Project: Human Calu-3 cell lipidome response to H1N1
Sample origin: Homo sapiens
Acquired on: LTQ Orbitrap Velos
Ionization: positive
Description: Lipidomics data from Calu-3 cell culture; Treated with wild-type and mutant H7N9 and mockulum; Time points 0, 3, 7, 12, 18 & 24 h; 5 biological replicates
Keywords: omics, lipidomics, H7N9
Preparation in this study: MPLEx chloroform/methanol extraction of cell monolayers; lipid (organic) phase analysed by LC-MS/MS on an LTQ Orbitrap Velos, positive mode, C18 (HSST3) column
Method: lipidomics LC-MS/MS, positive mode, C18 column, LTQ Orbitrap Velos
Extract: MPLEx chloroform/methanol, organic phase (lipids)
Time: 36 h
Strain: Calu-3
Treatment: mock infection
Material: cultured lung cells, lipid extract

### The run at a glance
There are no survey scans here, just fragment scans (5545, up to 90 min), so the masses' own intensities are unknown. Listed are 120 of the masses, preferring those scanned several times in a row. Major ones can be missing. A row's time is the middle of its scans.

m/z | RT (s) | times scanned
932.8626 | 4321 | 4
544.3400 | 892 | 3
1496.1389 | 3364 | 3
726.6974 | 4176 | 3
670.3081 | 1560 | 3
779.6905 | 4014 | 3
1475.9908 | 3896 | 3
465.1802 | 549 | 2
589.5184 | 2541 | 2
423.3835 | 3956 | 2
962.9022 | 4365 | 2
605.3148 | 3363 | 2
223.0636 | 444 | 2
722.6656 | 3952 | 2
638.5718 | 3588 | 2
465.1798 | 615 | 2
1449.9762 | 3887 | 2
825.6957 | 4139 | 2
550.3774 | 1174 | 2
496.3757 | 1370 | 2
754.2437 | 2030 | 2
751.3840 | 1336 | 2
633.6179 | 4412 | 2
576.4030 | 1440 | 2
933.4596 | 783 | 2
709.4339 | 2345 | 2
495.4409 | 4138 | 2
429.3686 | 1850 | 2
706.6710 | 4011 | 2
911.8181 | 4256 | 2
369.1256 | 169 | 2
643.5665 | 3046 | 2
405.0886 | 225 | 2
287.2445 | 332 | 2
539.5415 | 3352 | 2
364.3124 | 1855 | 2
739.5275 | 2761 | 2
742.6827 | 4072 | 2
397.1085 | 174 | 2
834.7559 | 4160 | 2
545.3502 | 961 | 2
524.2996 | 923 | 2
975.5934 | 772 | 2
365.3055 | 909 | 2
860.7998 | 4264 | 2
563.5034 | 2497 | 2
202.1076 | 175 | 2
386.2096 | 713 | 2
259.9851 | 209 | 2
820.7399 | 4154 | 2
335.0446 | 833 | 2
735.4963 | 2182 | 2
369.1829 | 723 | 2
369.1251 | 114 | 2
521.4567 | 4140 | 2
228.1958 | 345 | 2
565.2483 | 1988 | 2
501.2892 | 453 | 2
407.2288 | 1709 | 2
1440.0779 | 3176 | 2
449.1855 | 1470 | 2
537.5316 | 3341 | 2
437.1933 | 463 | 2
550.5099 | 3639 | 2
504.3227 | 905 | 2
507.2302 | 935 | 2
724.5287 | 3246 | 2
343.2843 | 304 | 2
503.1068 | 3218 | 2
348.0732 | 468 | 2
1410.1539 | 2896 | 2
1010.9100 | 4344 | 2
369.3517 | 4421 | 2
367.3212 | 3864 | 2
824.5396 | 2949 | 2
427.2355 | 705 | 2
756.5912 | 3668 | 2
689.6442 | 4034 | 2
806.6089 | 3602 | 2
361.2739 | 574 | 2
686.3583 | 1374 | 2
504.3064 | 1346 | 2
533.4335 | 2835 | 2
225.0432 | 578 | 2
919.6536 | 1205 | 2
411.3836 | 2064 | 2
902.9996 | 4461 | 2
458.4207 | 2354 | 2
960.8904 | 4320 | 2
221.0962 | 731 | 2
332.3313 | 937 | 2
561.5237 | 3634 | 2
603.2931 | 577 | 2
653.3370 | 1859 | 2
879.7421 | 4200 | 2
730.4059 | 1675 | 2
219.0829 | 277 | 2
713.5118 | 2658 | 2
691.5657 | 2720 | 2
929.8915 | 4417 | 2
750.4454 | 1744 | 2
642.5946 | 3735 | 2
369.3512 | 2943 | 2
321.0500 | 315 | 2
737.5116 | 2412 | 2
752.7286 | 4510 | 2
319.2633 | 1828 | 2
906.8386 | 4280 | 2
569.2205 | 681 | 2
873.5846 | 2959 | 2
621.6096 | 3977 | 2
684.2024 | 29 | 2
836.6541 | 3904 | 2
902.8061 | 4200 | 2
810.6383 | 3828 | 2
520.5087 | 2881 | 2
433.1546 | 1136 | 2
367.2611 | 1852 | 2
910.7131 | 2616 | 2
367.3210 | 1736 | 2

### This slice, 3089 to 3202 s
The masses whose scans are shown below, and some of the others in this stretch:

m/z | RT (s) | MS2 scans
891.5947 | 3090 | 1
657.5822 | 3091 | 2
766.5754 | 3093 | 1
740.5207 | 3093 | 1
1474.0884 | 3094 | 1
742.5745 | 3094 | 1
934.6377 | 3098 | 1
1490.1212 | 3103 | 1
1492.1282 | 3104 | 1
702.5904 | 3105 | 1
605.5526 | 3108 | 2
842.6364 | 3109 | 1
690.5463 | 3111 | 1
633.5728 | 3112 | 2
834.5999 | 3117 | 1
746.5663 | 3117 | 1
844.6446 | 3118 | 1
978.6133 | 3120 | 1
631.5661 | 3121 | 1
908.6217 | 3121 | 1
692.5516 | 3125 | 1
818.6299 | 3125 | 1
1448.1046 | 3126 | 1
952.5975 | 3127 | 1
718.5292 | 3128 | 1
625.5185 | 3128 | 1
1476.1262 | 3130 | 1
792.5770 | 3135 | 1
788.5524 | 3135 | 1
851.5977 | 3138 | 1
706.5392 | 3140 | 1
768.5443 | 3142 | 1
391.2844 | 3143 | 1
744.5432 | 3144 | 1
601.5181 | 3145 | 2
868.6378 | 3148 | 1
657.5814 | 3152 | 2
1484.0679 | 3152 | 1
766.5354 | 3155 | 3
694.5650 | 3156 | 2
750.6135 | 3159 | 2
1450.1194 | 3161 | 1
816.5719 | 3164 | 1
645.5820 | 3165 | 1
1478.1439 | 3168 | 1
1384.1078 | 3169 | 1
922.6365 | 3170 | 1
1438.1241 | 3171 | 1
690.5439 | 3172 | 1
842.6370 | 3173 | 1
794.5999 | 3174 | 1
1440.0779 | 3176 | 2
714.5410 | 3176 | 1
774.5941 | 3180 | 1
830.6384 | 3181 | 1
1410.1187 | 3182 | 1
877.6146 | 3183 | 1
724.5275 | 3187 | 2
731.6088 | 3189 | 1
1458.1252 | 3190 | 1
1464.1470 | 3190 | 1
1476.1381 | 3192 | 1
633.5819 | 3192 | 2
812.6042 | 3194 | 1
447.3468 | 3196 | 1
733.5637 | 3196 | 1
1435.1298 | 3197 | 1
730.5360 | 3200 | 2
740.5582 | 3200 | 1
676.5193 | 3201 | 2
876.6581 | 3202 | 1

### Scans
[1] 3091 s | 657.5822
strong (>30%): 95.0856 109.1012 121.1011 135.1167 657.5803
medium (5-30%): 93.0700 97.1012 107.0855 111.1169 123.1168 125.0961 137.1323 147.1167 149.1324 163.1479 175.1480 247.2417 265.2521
Likely formula C43H78O5 ([M+H-H2O]+, ion C43H77O4+). (p = 0.90).
Peak assignments:
  93.0700 C7H9+
  95.0856 C7H11+
  97.1012 C7H13+
  107.0855 C8H11+
  109.1012 C8H13+
  111.1169 C8H15+
  121.1011 C9H13+
  123.1168 C9H15+
  125.0961 C8H13O+
  135.1167 C10H15+
  137.1323 C10H17+
  147.1167 C11H15+
  149.1324 C11H17+
  163.1479 C12H19+
  175.1480 C13H19+
  247.2417 C18H31+
  265.2521 C18H33O+
  657.5803 precursor

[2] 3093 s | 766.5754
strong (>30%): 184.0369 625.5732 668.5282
Tentative composition C44H81NO7P+. (p = 0.73). Class: Glycerophospholipids.
Peak assignments:
  184.0369 C4H11NO5P+
  668.5282 C43H73O3P+•

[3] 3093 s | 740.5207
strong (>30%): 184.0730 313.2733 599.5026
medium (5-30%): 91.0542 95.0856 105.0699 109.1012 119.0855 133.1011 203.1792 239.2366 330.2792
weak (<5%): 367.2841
Composition C41H75NO8P+; not identified further. (p = 1.00).
Peak assignments:
  91.0542 C7H7+
  95.0856 C7H11+
  105.0699 C8H9+
  109.1012 C8H13+
  119.0855 C9H11+
  133.1011 C10H13+
  184.0730 C5H15NO4P+
  203.1792 C15H23+
  239.2366 C16H31O+
  313.2733 C19H37O3+
  330.2792 C22H36NO+
  367.2841 C22H39O4+
  599.5026 C39H67O4+

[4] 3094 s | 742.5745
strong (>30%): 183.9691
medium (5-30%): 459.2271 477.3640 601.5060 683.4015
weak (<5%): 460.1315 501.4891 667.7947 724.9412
Tentative composition C42H81NO7P+. Some main peaks are unassigned, so the spectrum may be mixed.

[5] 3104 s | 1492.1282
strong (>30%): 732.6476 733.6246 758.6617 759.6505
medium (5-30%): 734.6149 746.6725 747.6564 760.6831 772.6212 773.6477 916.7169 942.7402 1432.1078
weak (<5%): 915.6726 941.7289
Tentative composition C82H161N2O16P2+. This ion alone may not settle the call. Some main peaks are unassigned, so the spectrum may be mixed.

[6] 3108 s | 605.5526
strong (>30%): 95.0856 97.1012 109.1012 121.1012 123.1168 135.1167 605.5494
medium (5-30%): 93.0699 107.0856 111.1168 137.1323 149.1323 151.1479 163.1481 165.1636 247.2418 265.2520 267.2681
Composition C39H73O4+; not identified further. (p = 1.00). Class: Glycerolipids.
Peak assignments:
  93.0699 C7H9+
  95.0856 C7H11+
  97.1012 C7H13+
  107.0856 C8H11+
  109.1012 C8H13+
  111.1168 C8H15+
  121.1012 C9H13+
  123.1168 C9H15+
  135.1167 C10H15+
  137.1323 C10H17+
  149.1323 C11H17+
  151.1479 C11H19+
  163.1481 C12H19+
  165.1636 C12H21+
  247.2418 C18H31+
  265.2520 C18H33O+
  267.2681 C18H35O+
  605.5494 precursor

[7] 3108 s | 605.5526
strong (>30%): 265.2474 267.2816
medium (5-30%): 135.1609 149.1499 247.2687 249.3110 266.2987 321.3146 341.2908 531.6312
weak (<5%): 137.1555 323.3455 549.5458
Composition C39H73O4+; not identified further. A better scan would help confirm this.

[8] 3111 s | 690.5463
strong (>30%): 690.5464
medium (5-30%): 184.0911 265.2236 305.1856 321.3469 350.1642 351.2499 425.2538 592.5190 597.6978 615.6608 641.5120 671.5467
Tentative composition C38H77NO7P+. A better scan would help confirm this.

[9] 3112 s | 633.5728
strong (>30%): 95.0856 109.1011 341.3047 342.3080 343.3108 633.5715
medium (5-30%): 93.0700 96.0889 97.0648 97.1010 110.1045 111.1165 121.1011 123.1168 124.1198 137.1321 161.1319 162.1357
Tentative composition C41H75O4+. What was isolated is the M+2 isotope of that ion. (p = 0.62)

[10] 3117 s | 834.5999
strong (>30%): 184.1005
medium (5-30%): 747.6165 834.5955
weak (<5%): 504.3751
Tentative composition C48H85NO8P+. A better scan would help confirm this. (p = 0.90)

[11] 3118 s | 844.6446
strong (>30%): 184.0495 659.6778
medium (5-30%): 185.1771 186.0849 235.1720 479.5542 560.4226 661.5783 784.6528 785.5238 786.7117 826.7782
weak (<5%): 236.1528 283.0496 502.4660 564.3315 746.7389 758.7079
Tentative composition C47H91NO9P+. A better scan would help confirm this.

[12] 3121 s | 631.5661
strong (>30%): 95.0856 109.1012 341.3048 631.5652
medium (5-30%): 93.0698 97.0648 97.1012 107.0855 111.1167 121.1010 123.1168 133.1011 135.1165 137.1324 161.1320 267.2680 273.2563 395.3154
Likely formula C41H76O5 ([M+H-H2O]+, ion C41H75O4+). (p = 0.91). Class: Glycerolipids.
Peak assignments:
  93.0698 C7H9+
  95.0856 C7H11+
  97.0648 C6H9O+
  97.1012 C7H13+
  107.0855 C8H11+
  109.1012 C8H13+
  111.1167 C8H15+
  121.1010 C9H13+
  123.1168 C9H15+
  133.1011 C10H13+
  135.1165 C10H15+
  137.1324 C10H17+
  161.1320 C12H17+
  267.2680 C18H35O+
  341.3048 C21H41O3+
  395.3154 C24H43O4+
  631.5652 precursor

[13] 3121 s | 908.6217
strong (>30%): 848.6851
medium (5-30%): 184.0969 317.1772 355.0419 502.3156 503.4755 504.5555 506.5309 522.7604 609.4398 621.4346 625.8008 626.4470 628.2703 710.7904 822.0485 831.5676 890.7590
Tentative composition C47H91NO13P+. This ion alone may not settle the call. Some main peaks are unassigned, so the spectrum may be mixed.

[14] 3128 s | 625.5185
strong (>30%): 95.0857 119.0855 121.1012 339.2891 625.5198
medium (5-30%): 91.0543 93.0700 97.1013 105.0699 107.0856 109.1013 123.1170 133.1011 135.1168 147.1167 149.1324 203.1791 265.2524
Likely formula C41H70O5 ([M+H-H2O]+, ion C41H69O4+). (p = 0.98).
Peak assignments:
  91.0543 C7H7+
  93.0700 C7H9+
  95.0857 C7H11+
  97.1013 C7H13+
  105.0699 C8H9+
  107.0856 C8H11+
  109.1013 C8H13+
  119.0855 C9H11+
  121.1012 C9H13+
  123.1170 C9H15+
  133.1011 C10H13+
  135.1168 C10H15+
  147.1167 C11H15+
  149.1324 C11H17+
  203.1791 C15H23+
  265.2524 C18H33O+
  339.2891 C21H39O3+
  625.5198 precursor

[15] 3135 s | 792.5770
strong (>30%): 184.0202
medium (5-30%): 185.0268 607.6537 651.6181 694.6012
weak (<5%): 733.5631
Tentative composition C42H83NO10P+. A better scan would help confirm this.

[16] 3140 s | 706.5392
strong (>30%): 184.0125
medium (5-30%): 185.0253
Tentative composition C38H77NO8P+. (p = 0.65) Class: Glycerophospholipids.

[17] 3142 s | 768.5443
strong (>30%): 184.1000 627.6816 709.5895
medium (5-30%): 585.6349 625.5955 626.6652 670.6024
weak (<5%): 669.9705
Tentative composition C43H77NO8P+. What was isolated is the M+2 isotope of that ion.

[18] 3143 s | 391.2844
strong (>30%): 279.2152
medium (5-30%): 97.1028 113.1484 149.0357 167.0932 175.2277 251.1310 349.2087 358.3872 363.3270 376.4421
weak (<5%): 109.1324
Tentative composition C24H39O4+. A better scan would help confirm this. Some main peaks are unassigned, so the spectrum may be mixed.

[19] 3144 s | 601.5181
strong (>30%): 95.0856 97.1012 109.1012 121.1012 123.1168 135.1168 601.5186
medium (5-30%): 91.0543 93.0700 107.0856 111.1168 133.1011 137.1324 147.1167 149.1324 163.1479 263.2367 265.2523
Likely formula C39H70O5 ([M+H-H2O]+, ion C39H69O4+). (p = 0.84).
Peak assignments:
  91.0543 C7H7+
  93.0700 C7H9+
  95.0856 C7H11+
  97.1012 C7H13+
  107.0856 C8H11+
  109.1012 C8H13+
  111.1168 C8H15+
  121.1012 C9H13+
  123.1168 C9H15+
  133.1011 C10H13+
  135.1168 C10H15+
  137.1324 C10H17+
  147.1167 C11H15+
  149.1324 C11H17+
  163.1479 C12H19+
  263.2367 C18H31O+
  265.2523 C18H33O+
  601.5186 precursor

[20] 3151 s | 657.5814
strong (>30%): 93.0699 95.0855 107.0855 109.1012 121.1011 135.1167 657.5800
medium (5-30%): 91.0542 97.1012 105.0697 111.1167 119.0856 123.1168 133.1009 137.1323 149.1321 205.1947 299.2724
Likely formula C43H78O5 ([M+H-H2O]+, ion C43H77O4+). (p = 0.93).
Peak assignments:
  91.0542 C7H7+
  93.0699 C7H9+
  95.0855 C7H11+
  97.1012 C7H13+
  105.0697 C8H9+
  107.0855 C8H11+
  109.1012 C8H13+
  111.1167 C8H15+
  119.0856 C9H11+
  121.1011 C9H13+
  123.1168 C9H15+
  133.1009 C10H13+
  135.1167 C10H15+
  137.1323 C10H17+
  149.1321 C11H17+
  205.1947 C15H25+
  299.2724 C22H35+
  657.5800 precursor

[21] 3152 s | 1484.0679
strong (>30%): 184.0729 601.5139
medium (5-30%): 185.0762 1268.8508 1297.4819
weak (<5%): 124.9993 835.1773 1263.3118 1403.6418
Probably PE 36:3, C41H76NO8P, as [2M+H]+. This ion alone may not settle the call. (p = 0.75).
Peak assignments:
  124.9993 C2H6O4P+
  184.0729 C5H15NO4P+

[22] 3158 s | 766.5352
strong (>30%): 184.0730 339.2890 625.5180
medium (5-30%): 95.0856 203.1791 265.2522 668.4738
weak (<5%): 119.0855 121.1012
Composition C43H77NO8P+; not identified further. (p = 1.00). Class: Glycerophospholipids.
Peak assignments:
  95.0856 C7H11+
  119.0855 C9H11+
  121.1012 C9H13+
  184.0730 C5H15NO4P+
  203.1791 C15H23+
  265.2522 C18H33O+
  339.2890 C21H39O3+
  625.5180 C41H69O4+

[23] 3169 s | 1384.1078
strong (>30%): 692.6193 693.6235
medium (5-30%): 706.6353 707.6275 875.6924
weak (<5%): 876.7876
Tentative composition C76H157N2O14P2+. This ion alone may not settle the call. Some main peaks are unassigned, so the spectrum may be mixed.

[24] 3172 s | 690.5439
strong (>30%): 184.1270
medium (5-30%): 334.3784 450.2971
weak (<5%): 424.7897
Tentative composition C38H77NO7P+. A better scan would help confirm this. Some main peaks are unassigned, so the spectrum may be mixed.

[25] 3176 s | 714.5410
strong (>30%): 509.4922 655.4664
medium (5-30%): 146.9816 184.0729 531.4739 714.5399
Probably PC O-30:0, C38H78NO7P, as [M+Na]+. (p = 0.89).
Peak assignments:
  146.9816 C2H5NaO4P+
  509.4922 C33H65O3+
  531.4739 C33H64NaO3+
  655.4664 C35H69NaO7P+
  714.5399 precursor

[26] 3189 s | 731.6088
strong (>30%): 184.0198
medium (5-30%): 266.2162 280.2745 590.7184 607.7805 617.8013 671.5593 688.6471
Tentative composition C41H84N2O6P+. A better scan would help confirm this.

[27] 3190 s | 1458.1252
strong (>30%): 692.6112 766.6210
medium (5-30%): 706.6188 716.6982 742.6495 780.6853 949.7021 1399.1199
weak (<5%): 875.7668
Tentative composition C80H160N2NaO14P2+. This ion alone may not settle the call. Some main peaks are unassigned, so the spectrum may be mixed.

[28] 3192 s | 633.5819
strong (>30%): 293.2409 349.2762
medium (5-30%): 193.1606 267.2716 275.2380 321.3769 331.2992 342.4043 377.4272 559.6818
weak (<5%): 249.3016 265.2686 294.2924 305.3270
Tentative composition C41H77O4+.

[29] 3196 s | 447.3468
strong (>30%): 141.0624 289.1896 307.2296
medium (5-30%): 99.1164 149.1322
Likely formula C28H46O4 ([M+H]+, ion C28H47O4+). Some main peaks are unassigned, so the spectrum may be mixed.

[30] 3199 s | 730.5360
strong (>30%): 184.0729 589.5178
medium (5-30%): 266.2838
Composition C40H77NO8P+; not identified further. (p = 0.99).
Peak assignments:
  184.0729 C5H15NO4P+
  266.2838 C18H36N+
  589.5178 C38H69O4+

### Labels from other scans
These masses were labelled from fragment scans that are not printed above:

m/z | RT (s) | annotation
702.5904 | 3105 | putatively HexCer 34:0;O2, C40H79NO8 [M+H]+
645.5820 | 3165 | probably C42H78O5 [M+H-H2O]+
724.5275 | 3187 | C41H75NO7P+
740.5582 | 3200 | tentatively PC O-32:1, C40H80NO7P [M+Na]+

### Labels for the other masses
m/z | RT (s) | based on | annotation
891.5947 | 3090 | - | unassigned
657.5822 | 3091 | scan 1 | probably C43H78O5 [M+H-H2O]+
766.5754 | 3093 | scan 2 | tentatively C44H81NO7P+
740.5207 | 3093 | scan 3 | C41H75NO8P+
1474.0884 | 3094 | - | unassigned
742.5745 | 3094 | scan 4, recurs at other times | tentatively C42H81NO7P+ (the spectrum may be mixed) (perhaps background, or a peak's tail)
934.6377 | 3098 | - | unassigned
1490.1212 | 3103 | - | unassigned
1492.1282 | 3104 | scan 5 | tentatively C82H161N2O16P2+ (the spectrum may be mixed)
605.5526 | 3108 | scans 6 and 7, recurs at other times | C39H73O4+ (perhaps background, or a peak's tail)
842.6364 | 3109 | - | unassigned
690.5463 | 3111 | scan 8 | tentatively C38H77NO7P+
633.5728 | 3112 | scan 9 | perhaps an isotope peak of C41H75O4+
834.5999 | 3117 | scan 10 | tentatively C48H85NO8P+
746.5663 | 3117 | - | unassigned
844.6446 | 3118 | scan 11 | tentatively C47H91NO9P+
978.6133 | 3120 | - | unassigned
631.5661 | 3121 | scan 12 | probably C41H76O5 [M+H-H2O]+
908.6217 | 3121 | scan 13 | tentatively C47H91NO13P+ (the spectrum may be mixed)
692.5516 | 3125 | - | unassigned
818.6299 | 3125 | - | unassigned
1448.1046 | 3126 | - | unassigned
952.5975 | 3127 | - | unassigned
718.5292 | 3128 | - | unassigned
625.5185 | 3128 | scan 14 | probably C41H70O5 [M+H-H2O]+
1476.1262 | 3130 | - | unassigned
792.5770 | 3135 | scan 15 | tentatively C42H83NO10P+
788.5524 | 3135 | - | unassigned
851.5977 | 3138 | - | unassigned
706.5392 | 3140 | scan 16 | tentatively C38H77NO8P+
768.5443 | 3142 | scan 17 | perhaps an isotope peak of C43H77NO8P+
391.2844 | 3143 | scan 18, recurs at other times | tentatively C24H39O4+ (the spectrum may be mixed) (perhaps background, or a peak's tail)
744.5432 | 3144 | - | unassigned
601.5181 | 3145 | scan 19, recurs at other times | probably C39H70O5 [M+H-H2O]+ (perhaps background, or a peak's tail)
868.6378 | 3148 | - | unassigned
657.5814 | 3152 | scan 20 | probably C43H78O5 [M+H-H2O]+
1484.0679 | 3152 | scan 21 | likely PE 36:3, C41H76NO8P [2M+H]+
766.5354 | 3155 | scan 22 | C43H77NO8P+
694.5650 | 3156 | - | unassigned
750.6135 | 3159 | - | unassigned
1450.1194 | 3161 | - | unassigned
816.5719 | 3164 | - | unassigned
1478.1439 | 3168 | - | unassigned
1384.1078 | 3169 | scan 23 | tentatively C76H157N2O14P2+ (the spectrum may be mixed)
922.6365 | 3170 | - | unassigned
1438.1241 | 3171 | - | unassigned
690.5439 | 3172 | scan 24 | tentatively C38H77NO7P+ (the spectrum may be mixed)
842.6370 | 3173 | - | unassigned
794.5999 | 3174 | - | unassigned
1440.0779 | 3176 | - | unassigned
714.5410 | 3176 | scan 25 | likely PC O-30:0, C38H78NO7P [M+Na]+
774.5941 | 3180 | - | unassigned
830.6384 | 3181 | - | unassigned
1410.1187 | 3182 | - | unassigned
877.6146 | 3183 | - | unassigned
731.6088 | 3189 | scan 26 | tentatively C41H84N2O6P+
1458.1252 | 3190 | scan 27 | tentatively C80H160N2NaO14P2+ (the spectrum may be mixed)
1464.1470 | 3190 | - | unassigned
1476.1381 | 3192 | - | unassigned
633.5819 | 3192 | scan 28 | tentatively C41H77O4+
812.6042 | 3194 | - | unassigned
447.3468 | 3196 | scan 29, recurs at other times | probably C28H46O4 [M+H]+ (the spectrum may be mixed) (perhaps background, or a peak's tail)
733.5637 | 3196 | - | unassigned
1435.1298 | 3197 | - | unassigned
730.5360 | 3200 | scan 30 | C40H77NO8P+
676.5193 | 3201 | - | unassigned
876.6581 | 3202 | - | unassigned